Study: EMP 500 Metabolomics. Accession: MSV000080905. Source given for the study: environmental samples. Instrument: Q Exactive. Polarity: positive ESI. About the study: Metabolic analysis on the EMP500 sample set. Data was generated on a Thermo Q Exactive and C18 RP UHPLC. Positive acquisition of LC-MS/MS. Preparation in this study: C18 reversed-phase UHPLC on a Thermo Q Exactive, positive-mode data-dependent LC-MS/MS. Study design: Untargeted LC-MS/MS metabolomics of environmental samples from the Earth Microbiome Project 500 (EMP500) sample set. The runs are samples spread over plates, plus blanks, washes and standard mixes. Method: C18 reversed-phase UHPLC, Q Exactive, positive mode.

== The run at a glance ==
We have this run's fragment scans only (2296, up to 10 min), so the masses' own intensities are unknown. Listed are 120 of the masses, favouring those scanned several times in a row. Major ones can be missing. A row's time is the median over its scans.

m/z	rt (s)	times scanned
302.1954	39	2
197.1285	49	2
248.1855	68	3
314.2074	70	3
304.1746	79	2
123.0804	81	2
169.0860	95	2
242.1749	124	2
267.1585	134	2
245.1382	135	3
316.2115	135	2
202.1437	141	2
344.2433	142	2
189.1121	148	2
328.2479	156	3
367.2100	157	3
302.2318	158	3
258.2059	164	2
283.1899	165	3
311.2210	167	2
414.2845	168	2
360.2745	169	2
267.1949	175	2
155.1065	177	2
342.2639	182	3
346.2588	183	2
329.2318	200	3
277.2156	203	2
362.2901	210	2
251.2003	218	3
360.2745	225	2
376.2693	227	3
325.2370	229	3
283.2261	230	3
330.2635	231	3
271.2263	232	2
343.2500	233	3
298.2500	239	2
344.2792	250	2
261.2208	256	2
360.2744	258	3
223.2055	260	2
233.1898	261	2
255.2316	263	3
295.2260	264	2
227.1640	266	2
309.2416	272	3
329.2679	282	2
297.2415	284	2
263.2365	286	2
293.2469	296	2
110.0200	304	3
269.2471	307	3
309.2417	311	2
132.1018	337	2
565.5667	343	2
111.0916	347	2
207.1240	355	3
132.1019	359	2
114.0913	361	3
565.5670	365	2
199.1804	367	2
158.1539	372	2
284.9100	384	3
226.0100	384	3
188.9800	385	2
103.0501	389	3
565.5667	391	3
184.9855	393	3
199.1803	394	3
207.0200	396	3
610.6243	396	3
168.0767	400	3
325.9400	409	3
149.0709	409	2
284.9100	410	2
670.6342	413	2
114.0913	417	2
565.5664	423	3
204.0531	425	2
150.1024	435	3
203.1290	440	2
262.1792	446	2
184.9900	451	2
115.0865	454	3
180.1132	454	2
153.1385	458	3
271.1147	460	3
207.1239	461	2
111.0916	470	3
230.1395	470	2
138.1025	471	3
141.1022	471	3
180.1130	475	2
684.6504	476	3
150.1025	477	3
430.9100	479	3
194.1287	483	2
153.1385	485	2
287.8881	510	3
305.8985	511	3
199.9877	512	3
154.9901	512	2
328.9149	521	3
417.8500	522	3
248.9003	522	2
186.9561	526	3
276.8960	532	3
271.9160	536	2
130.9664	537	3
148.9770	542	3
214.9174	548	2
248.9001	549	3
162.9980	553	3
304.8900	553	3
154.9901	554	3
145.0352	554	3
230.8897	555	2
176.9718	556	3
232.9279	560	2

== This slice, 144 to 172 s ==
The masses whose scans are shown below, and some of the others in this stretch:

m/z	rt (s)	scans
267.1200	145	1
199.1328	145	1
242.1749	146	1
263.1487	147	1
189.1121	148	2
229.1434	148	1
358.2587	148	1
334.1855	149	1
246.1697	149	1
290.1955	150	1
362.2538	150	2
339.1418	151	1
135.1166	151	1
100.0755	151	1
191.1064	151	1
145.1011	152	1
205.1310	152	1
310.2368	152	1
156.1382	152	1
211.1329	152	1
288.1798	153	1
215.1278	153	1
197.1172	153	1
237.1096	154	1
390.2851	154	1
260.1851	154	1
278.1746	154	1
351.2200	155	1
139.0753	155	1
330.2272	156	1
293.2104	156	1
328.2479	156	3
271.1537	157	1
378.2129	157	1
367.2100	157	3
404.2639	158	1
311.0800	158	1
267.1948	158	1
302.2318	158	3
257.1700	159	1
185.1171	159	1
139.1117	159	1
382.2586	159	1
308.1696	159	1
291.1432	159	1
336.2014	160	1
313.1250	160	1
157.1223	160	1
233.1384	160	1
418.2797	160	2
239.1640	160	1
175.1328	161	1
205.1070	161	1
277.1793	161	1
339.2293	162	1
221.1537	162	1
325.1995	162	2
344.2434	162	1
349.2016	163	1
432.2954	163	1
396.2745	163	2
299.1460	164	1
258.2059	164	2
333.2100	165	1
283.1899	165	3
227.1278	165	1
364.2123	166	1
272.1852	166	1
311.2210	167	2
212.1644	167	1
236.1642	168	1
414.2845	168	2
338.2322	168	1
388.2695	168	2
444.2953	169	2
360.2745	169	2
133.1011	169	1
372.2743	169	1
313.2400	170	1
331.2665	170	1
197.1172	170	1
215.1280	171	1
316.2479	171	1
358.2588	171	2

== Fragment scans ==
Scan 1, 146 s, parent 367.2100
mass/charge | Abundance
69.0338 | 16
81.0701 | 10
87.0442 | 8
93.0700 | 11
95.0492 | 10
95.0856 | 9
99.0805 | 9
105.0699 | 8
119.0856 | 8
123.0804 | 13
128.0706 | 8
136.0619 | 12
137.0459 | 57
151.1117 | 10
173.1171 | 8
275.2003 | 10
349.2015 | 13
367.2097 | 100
Ion formula C20H31O6+; adduct and structure open. A better scan would help confirm this. Confidence 0.90.
Peak assignments: 69.0338 C4H5O+; 81.0701 C6H9+; 87.0442 C4H7O2+; 93.0700 C7H9+; 95.0492 C6H7O+; 95.0856 C7H11+; 99.0805 C6H11O+; 105.0699 C8H9+; 119.0856 C9H11+; 123.0804 C8H11O+; 151.1117 C10H15O+; 173.1171 C9H17O3+; 275.2003 C18H27O2+ (loss of C2H4O4); 349.2015 C20H29O5+ (loss of H2O); 367.2097 C20H31O6+ (precursor)

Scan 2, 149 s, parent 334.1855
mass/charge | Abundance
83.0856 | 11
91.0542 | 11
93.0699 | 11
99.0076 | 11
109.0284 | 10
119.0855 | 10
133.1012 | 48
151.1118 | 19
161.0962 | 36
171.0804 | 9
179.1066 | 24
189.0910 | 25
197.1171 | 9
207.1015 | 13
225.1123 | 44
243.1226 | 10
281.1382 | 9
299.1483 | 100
A weak lead: MG 12:3;O3, C15H24O7, [M+NH4]+. Confidence 0.78.
Peak assignments: 83.0856 C6H11+; 91.0542 C7H7+; 93.0699 C7H9+; 99.0076 C4H3O3+; 109.0284 C6H5O2+; 119.0855 C9H11+; 133.1012 C10H13+; 151.1118 C10H15O+; 161.0962 C11H13O+; 171.0804 C12H11O+; 179.1066 C11H15O2+; 189.0910 C12H13O2+; 197.1171 C11H17O3+; 207.1015 C12H15O3+; 225.1123 C12H17O4+; 243.1226 C12H19O5+ (loss of C3H9NO2); 281.1382 C15H21O5+ (loss of 2 H2O + NH3); 299.1483 C15H23O6+ (loss of H2O + NH3)

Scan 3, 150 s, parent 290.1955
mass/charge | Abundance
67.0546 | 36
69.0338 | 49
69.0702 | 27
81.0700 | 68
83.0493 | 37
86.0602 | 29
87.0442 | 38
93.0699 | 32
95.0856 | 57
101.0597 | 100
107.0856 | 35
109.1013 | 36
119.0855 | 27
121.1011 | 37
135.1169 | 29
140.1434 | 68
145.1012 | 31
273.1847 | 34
Tentative composition C14H28NO5+. Confidence 0.57.
Peak assignments: 67.0546 C5H7+; 69.0338 C4H5O+; 69.0702 C5H9+; 81.0700 C6H9+; 83.0493 C5H7O+; 86.0602 C4H8NO+; 87.0442 C4H7O2+; 93.0699 C7H9+; 95.0856 C7H11+; 101.0597 C5H9O2+; 107.0856 C8H11+; 109.1013 C8H13+; 119.0855 C9H11+; 135.1169 C10H15+; 140.1434 C9H18N+; 145.1012 C11H13+

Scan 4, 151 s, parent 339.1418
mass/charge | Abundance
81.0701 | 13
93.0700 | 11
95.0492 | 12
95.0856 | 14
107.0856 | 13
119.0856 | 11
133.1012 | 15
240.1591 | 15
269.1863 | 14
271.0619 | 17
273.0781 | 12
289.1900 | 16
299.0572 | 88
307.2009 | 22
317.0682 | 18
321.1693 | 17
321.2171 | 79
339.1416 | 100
Comes out with scan 2, and the two masses fit one molecule, C15H24O7, as [M+NH4]+ there and [M+Na]+ here. Going by this scan only: Small ions: 133.1012 C10H13+, 119.0856 C9H11+, 107.0856 C8H11+, 95.0856 C7H11+, 95.0492 C6H7O+, 93.0700 C7H9+, 81.0701 C6H9+. No formula scored well. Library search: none.

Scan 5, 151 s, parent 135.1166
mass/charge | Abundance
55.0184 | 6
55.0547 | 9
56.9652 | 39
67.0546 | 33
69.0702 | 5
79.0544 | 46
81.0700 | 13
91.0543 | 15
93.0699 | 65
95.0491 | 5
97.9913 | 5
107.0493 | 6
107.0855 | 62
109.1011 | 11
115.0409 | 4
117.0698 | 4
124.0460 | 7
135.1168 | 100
Ion formula C10H15+; adduct and structure open. Confidence 1.00.
Peak assignments: 55.0547 C4H7+ (loss of C6H8); 67.0546 C5H7+ (loss of C5H8); 69.0702 C5H9+ (loss of C5H6); 79.0544 C6H7+ (loss of C4H8); 81.0700 C6H9+ (loss of C4H6); 91.0543 C7H7+ (loss of C3H8); 93.0699 C7H9+ (loss of C3H6); 107.0855 C8H11+ (loss of C2H4); 109.1011 C8H13+ (loss of C2H2); 135.1168 C10H15+ (precursor)

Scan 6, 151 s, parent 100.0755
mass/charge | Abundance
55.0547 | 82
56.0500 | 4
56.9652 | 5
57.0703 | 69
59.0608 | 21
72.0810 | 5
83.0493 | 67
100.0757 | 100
Ion formula C5H10NO+; adduct and structure open. Confidence 1.00.
Peak assignments: 55.0547 C4H7+ (loss of CH3NO); 56.0500 C3H6N+ (loss of C2H4O); 57.0703 C4H9+ (loss of HNCO); 72.0810 C4H10N+ (loss of CO); 83.0493 C5H7O+ (loss of NH3); 100.0757 C5H10NO+ (precursor)

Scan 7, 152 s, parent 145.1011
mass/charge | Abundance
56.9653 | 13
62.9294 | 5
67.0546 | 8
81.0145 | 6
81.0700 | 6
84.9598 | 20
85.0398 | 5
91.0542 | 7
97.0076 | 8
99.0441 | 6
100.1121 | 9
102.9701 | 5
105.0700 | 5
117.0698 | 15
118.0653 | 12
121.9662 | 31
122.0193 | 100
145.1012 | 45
Ion formula C11H13+; adduct and structure open. Possibly formed in the source. Much of the strong signal is not assigned to this ion.

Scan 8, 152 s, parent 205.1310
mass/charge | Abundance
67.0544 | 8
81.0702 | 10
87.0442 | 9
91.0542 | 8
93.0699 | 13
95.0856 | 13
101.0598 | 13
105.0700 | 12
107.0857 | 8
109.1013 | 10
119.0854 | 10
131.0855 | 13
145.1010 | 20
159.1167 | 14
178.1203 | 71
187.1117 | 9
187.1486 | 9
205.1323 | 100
Tentative composition C10H18N2NaO+. A better scan would help confirm this. Confidence 0.83.
Peak assignments: 67.0544 C5H7+; 81.0702 C6H9+; 91.0542 C7H7+; 93.0699 C7H9+; 95.0856 C7H11+; 105.0700 C8H9+; 107.0857 C8H11+ (loss of C2H7N2NaO); 109.1013 C8H13+ (loss of C2H5N2NaO); 119.0854 C9H11+; 131.0855 C10H11+; 178.1203 C9H17NNaO+ (loss of HCN); 205.1323 C10H18N2NaO+ (precursor)

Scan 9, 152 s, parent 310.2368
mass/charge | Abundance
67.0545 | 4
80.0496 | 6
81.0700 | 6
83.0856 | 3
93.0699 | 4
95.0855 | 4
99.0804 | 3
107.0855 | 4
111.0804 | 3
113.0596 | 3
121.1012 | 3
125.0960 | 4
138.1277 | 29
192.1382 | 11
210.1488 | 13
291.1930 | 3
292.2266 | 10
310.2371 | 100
C18H32NO3+; most likely C18H31NO3 as [M+H]+. No structure assigned. Confidence 0.70.
Peak assignments: 67.0545 C5H7+; 80.0496 C5H6N+; 81.0700 C6H9+; 83.0856 C6H11+; 93.0699 C7H9+; 95.0855 C7H11+; 99.0804 C6H11O+; 107.0855 C8H11+; 111.0804 C7H11O+; 113.0596 C6H9O2+; 125.0960 C8H13O+; 138.1277 C9H16N+; 192.1382 C12H18NO+; 210.1488 C12H20NO2+; 292.2266 C18H30NO2+ (loss of H2O); 310.2371 C18H32NO3+ (precursor)

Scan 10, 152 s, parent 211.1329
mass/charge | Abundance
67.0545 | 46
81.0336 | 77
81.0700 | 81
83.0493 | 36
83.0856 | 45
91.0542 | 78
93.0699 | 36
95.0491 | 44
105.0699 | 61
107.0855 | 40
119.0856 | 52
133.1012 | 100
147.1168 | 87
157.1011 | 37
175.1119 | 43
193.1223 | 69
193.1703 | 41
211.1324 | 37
Ion formula C12H19O3+; adduct and structure open. Confidence 1.00.
Peak assignments: 67.0545 C5H7+; 81.0336 C5H5O+; 81.0700 C6H9+; 83.0493 C5H7O+; 83.0856 C6H11+; 91.0542 C7H7+; 93.0699 C7H9+; 95.0491 C6H7O+; 105.0699 C8H9+; 107.0855 C8H11+; 119.0856 C9H11+ (loss of C3H8O3); 133.1012 C10H13+ (loss of C2H6O3); 147.1168 C11H15+ (loss of CH2O2 + H2O); 157.1011 C12H13+ (loss of 3 H2O); 175.1119 C12H15O+ (loss of 2 H2O); 193.1223 C12H17O2+ (loss of H2O); 211.1324 C12H19O3+ (precursor)

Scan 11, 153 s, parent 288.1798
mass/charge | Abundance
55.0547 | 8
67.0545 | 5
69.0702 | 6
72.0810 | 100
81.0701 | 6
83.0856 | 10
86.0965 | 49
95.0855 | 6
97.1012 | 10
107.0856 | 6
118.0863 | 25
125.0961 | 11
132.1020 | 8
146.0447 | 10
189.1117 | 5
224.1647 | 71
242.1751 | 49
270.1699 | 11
Ion formula C14H26NO5+; adduct and structure open. Confidence 1.00. Class: Carboxylic acids and derivatives.
Peak assignments: 55.0547 C4H7+; 67.0545 C5H7+; 69.0702 C5H9+; 72.0810 C4H10N+; 81.0701 C6H9+; 83.0856 C6H11+; 86.0965 C5H12N+; 95.0855 C7H11+; 97.1012 C7H13+; 107.0856 C8H11+; 118.0863 C5H12NO2+; 125.0961 C8H13O+; 132.1020 C6H14NO2+; 146.0447 C5H8NO4+; 189.1117 C9H17O4+ (loss of C5H9NO); 224.1647 C13H22NO2+ (loss of CH2O2 + H2O); 242.1751 C13H24NO3+ (loss of CH2O2); 270.1699 C14H24NO4+ (loss of H2O)

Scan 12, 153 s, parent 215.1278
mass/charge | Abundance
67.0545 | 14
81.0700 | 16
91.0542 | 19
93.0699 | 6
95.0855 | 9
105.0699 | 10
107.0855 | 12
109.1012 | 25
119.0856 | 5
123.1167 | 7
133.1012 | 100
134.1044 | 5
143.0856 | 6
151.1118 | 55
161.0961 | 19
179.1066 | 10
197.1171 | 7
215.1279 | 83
A weak lead: FA 11:2;O2, C11H18O4, [M+H]+. Confidence 0.64.
Peak assignments: 67.0545 C5H7+; 81.0700 C6H9+; 91.0542 C7H7+; 93.0699 C7H9+; 95.0855 C7H11+; 105.0699 C8H9+; 107.0855 C8H11+; 109.1012 C8H13+; 119.0856 C9H11+; 123.1167 C9H15+ (loss of C2H4O4); 133.1012 C10H13+; 143.0856 C11H11+; 151.1118 C10H15O+ (loss of CH2O2 + H2O); 161.0961 C11H13O+ (loss of 3 H2O); 179.1066 C11H15O2+ (loss of 2 H2O); 197.1171 C11H17O3+ (loss of H2O); 215.1279 C11H19O4+ (precursor)

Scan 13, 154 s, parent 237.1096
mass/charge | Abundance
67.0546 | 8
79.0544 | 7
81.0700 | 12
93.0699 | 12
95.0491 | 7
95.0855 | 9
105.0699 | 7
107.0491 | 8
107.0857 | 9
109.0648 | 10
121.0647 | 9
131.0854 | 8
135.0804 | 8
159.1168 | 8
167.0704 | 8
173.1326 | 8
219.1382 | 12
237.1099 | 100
Appears at about the same time as scan 12, and the two masses fit one molecule, C11H18O4, as [M+H]+ there and [M+Na]+ here. So this ion is probably C11H18NaO4+.
Peak assignments: 67.0546 C5H7+; 79.0544 C6H7+; 81.0700 C6H9+; 93.0699 C7H9+; 95.0491 C6H7O+; 95.0855 C7H11+; 105.0699 C8H9+; 107.0491 C7H7O+; 107.0857 C8H11+; 109.0648 C7H9O+; 121.0647 C8H9O+; 131.0854 C10H11+; 135.0804 C9H11O+; 167.0704 C9H11O3+; 237.1099 C11H18NaO4+ (precursor)

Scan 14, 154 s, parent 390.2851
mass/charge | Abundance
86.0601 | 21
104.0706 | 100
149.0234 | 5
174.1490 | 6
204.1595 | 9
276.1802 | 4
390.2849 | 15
Tentative composition C20H40NO6+. A better scan would help confirm this. Confidence 0.65.
Peak assignments: 149.0234 C8H5O3+; 174.1490 C9H20NO2+; 204.1595 C10H22NO3+; 276.1802 C13H26NO5+; 390.2849 C20H40NO6+ (precursor)

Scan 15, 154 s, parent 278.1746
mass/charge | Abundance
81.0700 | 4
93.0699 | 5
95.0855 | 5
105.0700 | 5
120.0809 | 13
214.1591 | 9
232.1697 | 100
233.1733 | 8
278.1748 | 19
Ion formula C16H24NO3+; adduct and structure open. Confidence 1.00. Class: Carboxylic acids and derivatives.
Peak assignments: 81.0700 C6H9+; 93.0699 C7H9+; 95.0855 C7H11+; 105.0700 C8H9+; 120.0809 C8H10N+; 214.1591 C15H20N+ (loss of CH2O2 + H2O); 232.1697 C15H22NO+ (loss of CH2O2); 278.1748 C16H24NO3+ (precursor)

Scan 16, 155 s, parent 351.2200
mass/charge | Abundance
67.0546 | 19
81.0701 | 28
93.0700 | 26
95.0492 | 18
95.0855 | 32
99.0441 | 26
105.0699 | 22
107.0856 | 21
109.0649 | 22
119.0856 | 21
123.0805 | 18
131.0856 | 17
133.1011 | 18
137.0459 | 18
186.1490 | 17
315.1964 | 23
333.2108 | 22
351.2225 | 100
Tentative composition C16H32NO7+. The selected precursor is its M+1 isotope peak. Confidence 0.67.

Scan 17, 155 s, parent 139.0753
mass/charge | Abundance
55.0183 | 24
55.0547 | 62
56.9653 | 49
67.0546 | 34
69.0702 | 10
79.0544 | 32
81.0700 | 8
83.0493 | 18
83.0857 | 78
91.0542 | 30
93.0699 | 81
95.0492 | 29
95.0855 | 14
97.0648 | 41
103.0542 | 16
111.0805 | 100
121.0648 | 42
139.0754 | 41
Ion formula C8H11O2+; adduct and structure open. Possibly formed in the source. Confidence 1.00.
Peak assignments: 55.0183 C3H3O+ (loss of C5H8O); 55.0547 C4H7+ (loss of C4H4O2); 67.0546 C5H7+ (loss of C3H4O2); 69.0702 C5H9+ (loss of C3H2O2); 79.0544 C6H7+ (loss of C2H4O2); 81.0700 C6H9+ (loss of C2H2O2); 83.0493 C5H7O+ (loss of C3H4O); 83.0857 C6H11+ (loss of C2O2); 91.0542 C7H7+ (loss of CH4O2); 93.0699 C7H9+ (loss of CH2O2); 95.0492 C6H7O+ (loss of C2H4O); 95.0855 C7H11+ (loss of CO2); 97.0648 C6H9O+ (loss of C2H2O); 103.0542 C8H7+ (loss of 2 H2O); 111.0805 C7H11O+ (loss of CO); 121.0648 C8H9O+ (loss of H2O); 139.0754 C8H11O2+ (precursor)

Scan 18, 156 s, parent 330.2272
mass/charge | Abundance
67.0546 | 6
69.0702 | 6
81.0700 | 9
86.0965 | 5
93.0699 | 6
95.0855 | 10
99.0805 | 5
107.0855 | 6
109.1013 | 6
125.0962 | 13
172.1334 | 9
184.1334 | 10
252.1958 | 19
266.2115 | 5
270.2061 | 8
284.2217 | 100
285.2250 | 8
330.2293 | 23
C17H32NO5+; most likely C17H31NO5 as [M+H]+. No structure assigned. Confidence 0.94.
Peak assignments: 67.0546 C5H7+; 69.0702 C5H9+; 81.0700 C6H9+; 86.0965 C5H12N+; 93.0699 C7H9+; 95.0855 C7H11+; 99.0805 C6H11O+; 107.0855 C8H11+; 109.1013 C8H13+; 125.0962 C8H13O+; 172.1334 C9H18NO2+; 184.1334 C10H18NO2+; 252.1958 C15H26NO2+ (loss of C2H6O3); 266.2115 C16H28NO2+ (loss of CH2O2 + H2O); 270.2061 C15H28NO3+ (loss of C2H4O2); 284.2217 C16H30NO3+ (loss of CH2O2); 330.2293 C17H32NO5+ (precursor)

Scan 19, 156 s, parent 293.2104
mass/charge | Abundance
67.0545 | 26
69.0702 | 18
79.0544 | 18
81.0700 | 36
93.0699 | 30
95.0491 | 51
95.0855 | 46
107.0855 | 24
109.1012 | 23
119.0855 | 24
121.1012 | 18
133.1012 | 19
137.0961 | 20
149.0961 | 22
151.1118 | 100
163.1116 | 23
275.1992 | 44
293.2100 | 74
Ion formula C18H29O3+; adduct and structure open. Confidence 1.00.
Peak assignments: 67.0545 C5H7+; 69.0702 C5H9+; 79.0544 C6H7+; 81.0700 C6H9+; 93.0699 C7H9+; 95.0491 C6H7O+; 95.0855 C7H11+; 107.0855 C8H11+; 109.1012 C8H13+; 119.0855 C9H11+; 133.1012 C10H13+; 137.0961 C9H13O+; 149.0961 C10H13O+; 151.1118 C10H15O+; 163.1116 C11H15O+; 293.2100 C18H29O3+ (precursor)

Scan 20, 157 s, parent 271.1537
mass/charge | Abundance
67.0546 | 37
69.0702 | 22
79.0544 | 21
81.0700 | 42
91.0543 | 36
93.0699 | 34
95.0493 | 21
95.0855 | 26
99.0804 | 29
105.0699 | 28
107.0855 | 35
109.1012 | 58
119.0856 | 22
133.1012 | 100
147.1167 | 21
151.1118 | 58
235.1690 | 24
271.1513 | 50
Ion formula C14H23O5+; adduct and structure open. Confidence 0.99.
Peak assignments: 67.0546 C5H7+; 69.0702 C5H9+; 79.0544 C6H7+; 81.0700 C6H9+; 91.0543 C7H7+; 93.0699 C7H9+; 95.0493 C6H7O+; 95.0855 C7H11+; 99.0804 C6H11O+; 105.0699 C8H9+; 107.0855 C8H11+; 109.1012 C8H13+; 119.0856 C9H11+; 133.1012 C10H13+; 147.1167 C11H15+; 151.1118 C10H15O+; 271.1513 C14H23O5+ (precursor)

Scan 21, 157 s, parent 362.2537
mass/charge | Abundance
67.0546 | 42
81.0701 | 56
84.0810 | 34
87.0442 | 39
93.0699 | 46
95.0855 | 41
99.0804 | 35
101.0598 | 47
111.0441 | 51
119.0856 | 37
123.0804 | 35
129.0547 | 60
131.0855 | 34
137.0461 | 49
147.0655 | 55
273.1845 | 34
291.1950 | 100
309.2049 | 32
Ion formula C18H36NO6+; adduct and structure open. Confidence 0.99.
Peak assignments: 67.0546 C5H7+; 81.0701 C6H9+; 87.0442 C4H7O2+; 93.0699 C7H9+; 95.0855 C7H11+; 99.0804 C6H11O+; 101.0598 C5H9O2+; 111.0441 C6H7O2+; 119.0856 C9H11+; 123.0804 C8H11O+; 129.0547 C6H9O3+; 131.0855 C10H11+; 147.0655 C6H11O4+; 273.1845 C18H25O2+; 291.1950 C18H27O3+; 309.2049 C18H29O4+ (loss of 2 H2O + NH3)

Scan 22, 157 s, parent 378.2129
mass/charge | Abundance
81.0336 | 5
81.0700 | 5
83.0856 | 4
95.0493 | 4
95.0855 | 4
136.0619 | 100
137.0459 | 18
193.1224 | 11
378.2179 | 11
C18H28N5O4+; most likely C18H27N5O4 as [M+H]+. No structure assigned. Confidence 0.93.
Peak assignments: 81.0336 C5H5O+; 81.0700 C6H9+; 83.0856 C6H11+; 95.0493 C6H7O+; 95.0855 C7H11+; 136.0619 C5H6N5+; 137.0459 C5H5N4O+; 193.1224 C12H17O2+; 378.2179 C18H28N5O4+ (precursor)

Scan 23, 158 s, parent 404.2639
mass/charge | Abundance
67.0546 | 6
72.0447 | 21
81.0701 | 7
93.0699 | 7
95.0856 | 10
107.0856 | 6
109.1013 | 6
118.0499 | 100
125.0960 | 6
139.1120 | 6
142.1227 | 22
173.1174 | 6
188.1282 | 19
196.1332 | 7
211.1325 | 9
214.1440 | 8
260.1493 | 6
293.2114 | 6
Tentative composition C20H38NO7+. Confidence 0.87.
Peak assignments: 67.0546 C5H7+; 72.0447 C3H6NO+; 81.0701 C6H9+; 93.0699 C7H9+; 95.0856 C7H11+; 107.0856 C8H11+; 109.1013 C8H13+; 118.0499 C4H8NO3+; 125.0960 C8H13O+; 139.1120 C9H15O+; 142.1227 C8H16NO+; 173.1174 C9H17O3+; 188.1282 C9H18NO3+; 196.1332 C11H18NO2+; 211.1325 C12H19O3+; 214.1440 C11H20NO3+; 260.1493 C12H22NO5+; 293.2114 C18H29O3+

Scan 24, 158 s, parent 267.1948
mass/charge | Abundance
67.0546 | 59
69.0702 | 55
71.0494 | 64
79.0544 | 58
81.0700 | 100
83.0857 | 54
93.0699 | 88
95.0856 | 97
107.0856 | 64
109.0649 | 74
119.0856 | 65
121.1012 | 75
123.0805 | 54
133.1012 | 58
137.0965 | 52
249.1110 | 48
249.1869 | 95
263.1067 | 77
C16H27O3+; most likely C16H26O3 as [M+H]+. No structure assigned. Confidence 0.78.
Chance of each structure for C16H26O3 [M+H]+: 9-(5-propylfuran-2-yl)nonanoic acid, CCCc1ccc(CCCCCCCCC(=O)O)o1, p=0.24; 5-Butyl-2-furanoctanoic acid, CCCCc1ccc(CCCCCCCC(=O)O)o1, p=0.13; none of these, p=0.63
Peak assignments: 67.0546 C5H7+; 69.0702 C5H9+; 71.0494 C4H7O+; 79.0544 C6H7+; 81.0700 C6H9+; 83.0857 C6H11+; 93.0699 C7H9+; 95.0856 C7H11+; 107.0856 C8H11+; 109.0649 C7H9O+; 119.0856 C9H11+; 123.0805 C8H11O+; 133.1012 C10H13+; 137.0965 C9H13O+

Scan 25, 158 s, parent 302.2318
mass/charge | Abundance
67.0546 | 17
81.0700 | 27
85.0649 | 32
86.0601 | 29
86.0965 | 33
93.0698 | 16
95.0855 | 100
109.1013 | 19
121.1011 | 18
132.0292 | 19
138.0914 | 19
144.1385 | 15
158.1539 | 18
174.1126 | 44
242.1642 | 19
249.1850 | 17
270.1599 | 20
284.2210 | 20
Ion formula C16H32NO4+; adduct and structure open. Confidence 0.93.
Peak assignments: 67.0546 C5H7+; 81.0700 C6H9+; 85.0649 C5H9O+; 93.0698 C7H9+; 95.0855 C7H11+; 109.1013 C8H13+; 158.1539 C9H20NO+; 174.1126 C8H16NO3+; 249.1850 C16H25O2+ (loss of 2 H2O + NH3); 284.2210 C16H30NO3+ (loss of H2O)

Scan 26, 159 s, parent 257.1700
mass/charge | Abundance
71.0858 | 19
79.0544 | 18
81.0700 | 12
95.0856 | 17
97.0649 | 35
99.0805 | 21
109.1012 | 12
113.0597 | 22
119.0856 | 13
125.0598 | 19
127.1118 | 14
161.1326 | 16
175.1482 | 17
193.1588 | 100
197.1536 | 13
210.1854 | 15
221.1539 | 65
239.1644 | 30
Small ions: 127.1118 C8H15O+, 109.1012 C8H13+, 99.0805 C6H11O+, 97.0649 C6H9O+, 95.0856 C7H11+, 81.0700 C6H9+, 79.0544 C6H7+, 71.0858 C5H11+. No formula scored well. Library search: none.

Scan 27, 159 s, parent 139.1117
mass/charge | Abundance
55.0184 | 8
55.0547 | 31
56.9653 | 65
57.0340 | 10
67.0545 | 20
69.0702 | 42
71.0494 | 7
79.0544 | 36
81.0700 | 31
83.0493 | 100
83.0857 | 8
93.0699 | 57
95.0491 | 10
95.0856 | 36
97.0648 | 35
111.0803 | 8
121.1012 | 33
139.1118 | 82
Ion formula C9H15O+; adduct and structure open. Confidence 1.00.
Chance of each structure: Trans,cis-2,6-Nonadienal, CCC=CCCC=CC=O as [M+H]+, p=0.10; 4-Hydroxynonenal, CCCCCC(O)C=CC=O as [M+H-H2O]+, p=0.05; 2-prop-2-enylcyclohexan-1-one, C=CCC1CCCCC1=O as [M+H]+, p=0.03; none of these, p=0.82
Peak assignments: 55.0184 C3H3O+ (loss of C6H12); 55.0547 C4H7+ (loss of C5H8O); 57.0340 C3H5O+ (loss of C6H10); 67.0545 C5H7+ (loss of C4H8O); 69.0702 C5H9+ (loss of C4H6O); 71.0494 C4H7O+ (loss of C5H8); 79.0544 C6H7+ (loss of C3H8O); 81.0700 C6H9+ (loss of C3H6O); 83.0493 C5H7O+ (loss of C4H8); 83.0857 C6H11+ (loss of C3H4O); 93.0699 C7H9+ (loss of C2H6O); 95.0491 C6H7O+ (loss of C3H8); 95.0856 C7H11+ (loss of C2H4O); 97.0648 C6H9O+ (loss of C3H6); 111.0803 C7H11O+ (loss of C2H4); 139.1118 C9H15O+ (precursor)

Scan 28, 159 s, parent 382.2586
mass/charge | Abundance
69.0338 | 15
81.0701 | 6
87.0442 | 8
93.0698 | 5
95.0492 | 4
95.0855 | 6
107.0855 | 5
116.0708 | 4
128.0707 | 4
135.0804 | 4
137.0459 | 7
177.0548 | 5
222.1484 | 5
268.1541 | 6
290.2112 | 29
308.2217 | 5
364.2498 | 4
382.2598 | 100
Tentative composition C21H36NO5+. Confidence 0.85.
Peak assignments: 69.0338 C4H5O+; 81.0701 C6H9+; 87.0442 C4H7O2+; 93.0698 C7H9+; 95.0492 C6H7O+; 95.0855 C7H11+; 107.0855 C8H11+; 116.0708 C5H10NO2+; 128.0707 C6H10NO2+; 135.0804 C9H11O+; 177.0548 C10H9O3+; 222.1484 C13H20NO2+; 268.1541 C14H22NO4+; 290.2112 C18H28NO2+ (loss of C3H8O3); 308.2217 C18H30NO3+ (loss of C3H6O2); 364.2498 C21H34NO4+ (loss of H2O); 382.2598 C21H36NO5+ (precursor)

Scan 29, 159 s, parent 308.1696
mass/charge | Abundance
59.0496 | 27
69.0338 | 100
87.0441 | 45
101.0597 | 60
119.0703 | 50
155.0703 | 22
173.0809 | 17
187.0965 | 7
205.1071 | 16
C13H26NO7+; most likely C13H22O7 as [M+NH4]+. No structure assigned. Confidence 1.00. Class: Carboxylic acids and derivatives.
Chance of each structure for C13H22O7 [M+NH4]+: COC(=O)CC(C)OC(=O)CC(C)OC(=O)CC(C)O, p=0.46; none of these, p=0.54
Peak assignments: 59.0496 C3H7O+; 69.0338 C4H5O+; 87.0441 C4H7O2+; 101.0597 C5H9O2+; 119.0703 C5H11O3+; 155.0703 C8H11O3+; 173.0809 C8H13O4+; 187.0965 C9H15O4+; 205.1071 C9H17O5+

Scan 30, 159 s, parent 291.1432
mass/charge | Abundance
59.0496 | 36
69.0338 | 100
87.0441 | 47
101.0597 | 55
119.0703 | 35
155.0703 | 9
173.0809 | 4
Elutes with scan 29, and the two masses fit one molecule, C13H22O7, as [M+NH4]+ there and [M+H]+ here. Tentatively COC(=O)CC(C)OC(=O)CC(C)OC(=O)CC(C)O (C13H22O7, [M+H]+). Confidence 0.54. Class: Carboxylic acids and derivatives.
Chance of each structure for C13H22O7 [M+H]+: COC(=O)CC(C)OC(=O)CC(C)OC(=O)CC(C)O, p=0.54; 3-[3-(4-hydroxybutanoyloxy)pentanoyloxy]butanoic acid, CCC(CC(=O)OC(C)CC(=O)O)OC(=O)CCCO, p=0.04; none of these, p=0.42
Peak assignments: 59.0496 C3H7O+; 69.0338 C4H5O+; 87.0441 C4H7O2+; 101.0597 C5H9O2+; 119.0703 C5H11O3+; 155.0703 C8H11O3+; 173.0809 C8H13O4+

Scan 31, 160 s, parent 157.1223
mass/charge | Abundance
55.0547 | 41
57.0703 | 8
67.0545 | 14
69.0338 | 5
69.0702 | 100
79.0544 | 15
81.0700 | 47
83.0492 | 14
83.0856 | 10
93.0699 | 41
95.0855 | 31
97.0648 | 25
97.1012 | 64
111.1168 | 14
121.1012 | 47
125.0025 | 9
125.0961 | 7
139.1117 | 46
Tentatively Delta-nonalactone, CCCCC1CCCC(=O)O1 or a related isomer (C9H16O2, [M+H]+). Confidence 0.50. Class: Lactones.
Chance of each structure for C9H16O2 [M+H]+: Delta-nonalactone, CCCCC1CCCC(=O)O1, p=0.28; -Nonanolactone, CCCCCC1CCC(=O)O1, p=0.14; 3-Methyl-4-octanolide, CCCCC1OC(=O)CC1C, p=0.05; 4-Hydroxynonenal, CCCCCC(O)C=CC=O, p=0.03; none of these, p=0.50
Peak assignments: 55.0547 C4H7+; 57.0703 C4H9+; 67.0545 C5H7+ (loss of C4H10O2); 69.0338 C4H5O+ (loss of C5H12O); 69.0702 C5H9+ (loss of C4H8O2); 79.0544 C6H7+; 81.0700 C6H9+ (loss of C3H8O2); 83.0492 C5H7O+ (loss of C4H10O); 83.0856 C6H11+ (loss of C3H6O2); 93.0699 C7H9+; 95.0855 C7H11+ (loss of C2H6O2); 97.0648 C6H9O+ (loss of C3H8O); 97.1012 C7H13+ (loss of C2H4O2); 111.1168 C8H15+ (loss of CH2O2); 125.0961 C8H13O+ (loss of CH4O); 139.1117 C9H15O+ (loss of H2O)

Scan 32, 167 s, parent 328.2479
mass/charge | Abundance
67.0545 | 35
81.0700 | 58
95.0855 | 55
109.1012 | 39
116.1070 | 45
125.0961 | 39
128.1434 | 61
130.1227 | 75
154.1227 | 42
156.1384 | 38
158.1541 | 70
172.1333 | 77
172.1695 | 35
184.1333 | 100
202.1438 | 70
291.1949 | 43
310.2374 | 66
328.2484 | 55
Ion formula C18H34NO4+; adduct and structure open. Confidence 0.99.
Peak assignments: 67.0545 C5H7+; 81.0700 C6H9+; 95.0855 C7H11+; 109.1012 C8H13+; 116.1070 C6H14NO+; 125.0961 C8H13O+; 128.1434 C8H18N+; 130.1227 C7H16NO+; 154.1227 C9H16NO+; 156.1384 C9H18NO+; 158.1541 C9H20NO+; 172.1333 C9H18NO2+; 172.1695 C10H22NO+; 184.1333 C10H18NO2+; 202.1438 C10H20NO3+; 310.2374 C18H32NO3+ (loss of H2O); 328.2484 C18H34NO4+ (precursor)

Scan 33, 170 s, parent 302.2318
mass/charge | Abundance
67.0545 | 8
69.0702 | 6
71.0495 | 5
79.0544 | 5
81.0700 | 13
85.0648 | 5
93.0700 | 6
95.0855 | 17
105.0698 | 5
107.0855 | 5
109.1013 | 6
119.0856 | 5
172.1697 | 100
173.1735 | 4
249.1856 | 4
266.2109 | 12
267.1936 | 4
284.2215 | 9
C16H32NO4+; most likely C16H31NO4 as [M+H]+. No structure assigned. Confidence 0.80.
Peak assignments: 67.0545 C5H7+; 69.0702 C5H9+; 71.0495 C4H7O+; 79.0544 C6H7+; 81.0700 C6H9+; 85.0648 C5H9O+; 93.0700 C7H9+; 95.0855 C7H11+; 105.0698 C8H9+; 107.0855 C8H11+; 109.1013 C8H13+; 119.0856 C9H11+; 172.1697 C10H22NO+; 249.1856 C16H25O2+ (loss of 2 H2O + NH3); 266.2109 C16H28NO2+ (loss of 2 H2O); 284.2215 C16H30NO3+ (loss of H2O)

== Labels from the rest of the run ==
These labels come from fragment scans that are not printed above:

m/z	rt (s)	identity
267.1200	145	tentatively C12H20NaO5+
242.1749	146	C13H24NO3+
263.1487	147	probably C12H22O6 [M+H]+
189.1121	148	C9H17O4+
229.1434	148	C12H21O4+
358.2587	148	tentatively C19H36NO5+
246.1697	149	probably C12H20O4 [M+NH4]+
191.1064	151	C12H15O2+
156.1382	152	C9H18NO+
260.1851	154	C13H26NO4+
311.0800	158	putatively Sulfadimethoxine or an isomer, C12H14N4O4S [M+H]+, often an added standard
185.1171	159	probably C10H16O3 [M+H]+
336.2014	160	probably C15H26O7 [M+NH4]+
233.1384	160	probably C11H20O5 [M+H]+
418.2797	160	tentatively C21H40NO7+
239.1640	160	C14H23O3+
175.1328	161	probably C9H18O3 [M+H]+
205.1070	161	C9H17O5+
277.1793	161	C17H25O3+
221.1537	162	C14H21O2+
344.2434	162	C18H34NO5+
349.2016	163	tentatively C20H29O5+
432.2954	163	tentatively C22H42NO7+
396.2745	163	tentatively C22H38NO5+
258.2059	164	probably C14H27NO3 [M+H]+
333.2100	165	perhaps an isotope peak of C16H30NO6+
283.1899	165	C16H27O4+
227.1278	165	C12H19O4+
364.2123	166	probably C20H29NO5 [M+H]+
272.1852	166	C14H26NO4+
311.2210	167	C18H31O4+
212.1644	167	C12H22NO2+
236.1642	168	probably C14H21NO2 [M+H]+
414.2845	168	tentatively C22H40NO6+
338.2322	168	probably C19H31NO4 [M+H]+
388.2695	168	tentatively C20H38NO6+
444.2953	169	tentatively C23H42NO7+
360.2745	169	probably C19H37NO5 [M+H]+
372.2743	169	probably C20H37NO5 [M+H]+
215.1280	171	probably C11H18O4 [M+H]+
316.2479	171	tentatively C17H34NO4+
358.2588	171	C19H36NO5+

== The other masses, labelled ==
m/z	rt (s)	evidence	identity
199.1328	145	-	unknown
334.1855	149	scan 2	tentatively MG 12:3;O3, C15H24O7 [M+NH4]+
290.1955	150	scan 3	tentatively C14H28NO5+
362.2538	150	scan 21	C18H36NO6+
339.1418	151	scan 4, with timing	probably [M+Na]+ of the molecule that gives 334.1855 (tentatively MG 12:3;O3)
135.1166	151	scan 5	C10H15+
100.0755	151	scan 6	C5H10NO+
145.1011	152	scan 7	probably C11H13+ (the spectrum may be mixed)
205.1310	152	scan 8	tentatively C10H18N2NaO+
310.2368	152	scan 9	probably C18H31NO3 [M+H]+
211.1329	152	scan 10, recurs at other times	C12H19O3+ (perhaps background, or a peak's tail)
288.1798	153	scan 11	C14H26NO5+
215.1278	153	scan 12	tentatively FA 11:2;O2, C11H18O4 [M+H]+
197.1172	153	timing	probably [M+H-H2O]+ of the molecule that gives 215.1278 (tentatively FA 11:2;O2)
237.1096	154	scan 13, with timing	probably [M+Na]+ of the molecule that gives 215.1278 (tentatively FA 11:2;O2)
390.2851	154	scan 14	tentatively C20H40NO6+
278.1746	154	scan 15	C16H24NO3+
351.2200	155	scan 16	perhaps an isotope peak of C16H32NO7+
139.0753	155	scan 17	C8H11O2+
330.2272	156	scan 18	probably C17H31NO5 [M+H]+
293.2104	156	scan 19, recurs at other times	C18H29O3+ (perhaps background, or a peak's tail)
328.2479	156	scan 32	C18H34NO4+
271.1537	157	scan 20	C14H23O5+
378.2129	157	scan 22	probably C18H27N5O4 [M+H]+
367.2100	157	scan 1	probably C20H31O6+
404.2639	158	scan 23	tentatively C20H38NO7+
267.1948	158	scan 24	probably C16H26O3 [M+H]+
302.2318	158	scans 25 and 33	probably C16H31NO4 [M+H]+
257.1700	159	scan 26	unknown
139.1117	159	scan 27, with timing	probably [M+H-H2O]+ of the molecule that gives 157.1223 (tentatively Delta-nonalactone or an isomer)
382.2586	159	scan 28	tentatively C21H36NO5+
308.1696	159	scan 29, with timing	probably [M+NH4]+ of the molecule that gives 291.1432 (tentatively COC(=O)CC(C)OC(=O)CC(C)OC(=O)CC(C)O)
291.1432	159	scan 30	tentatively COC(=O)CC(C)OC(=O)CC(C)OC(=O)CC(C)O, C13H22O7 [M+H]+
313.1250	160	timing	probably [M+Na]+ of the molecule that gives 291.1432 (tentatively COC(=O)CC(C)OC(=O)CC(C)OC(=O)CC(C)O)
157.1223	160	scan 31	tentatively Delta-nonalactone or an isomer, C9H16O2 [M+H]+
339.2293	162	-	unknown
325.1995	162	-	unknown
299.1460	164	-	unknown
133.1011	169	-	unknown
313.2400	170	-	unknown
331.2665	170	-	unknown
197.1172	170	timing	probably [M+H-H2O]+ of the molecule that gives 215.1280 (C11H18O4)

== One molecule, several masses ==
- At 149 s, 2 masses probably come from one molecule, tentatively MG 12:3;O3 (C15H24O7): 334.1855 [M+NH4]+ and 339.1418 [M+Na]+.
- At 153 s, 3 masses probably come from one molecule, tentatively FA 11:2;O2 (C11H18O4): 215.1278 [M+H]+, 237.1096 [M+Na]+ and 197.1172 [M+H-H2O]+.
- At 159 s, 3 masses probably come from one molecule, tentatively COC(=O)CC(C)OC(=O)CC(C)OC(=O)CC(C)O (C13H22O7): 291.1432 [M+H]+, 313.1250 [M+Na]+ and 308.1696 [M+NH4]+.
- At 160 s, 2 masses probably come from one molecule, tentatively Delta-nonalactone or an isomer (C9H16O2): 157.1223 [M+H]+ and 139.1117 [M+H-H2O]+.
- At 171 s, 2 masses probably come from one molecule, C11H18O4: 215.1280 [M+H]+ and 197.1172 [M+H-H2O]+.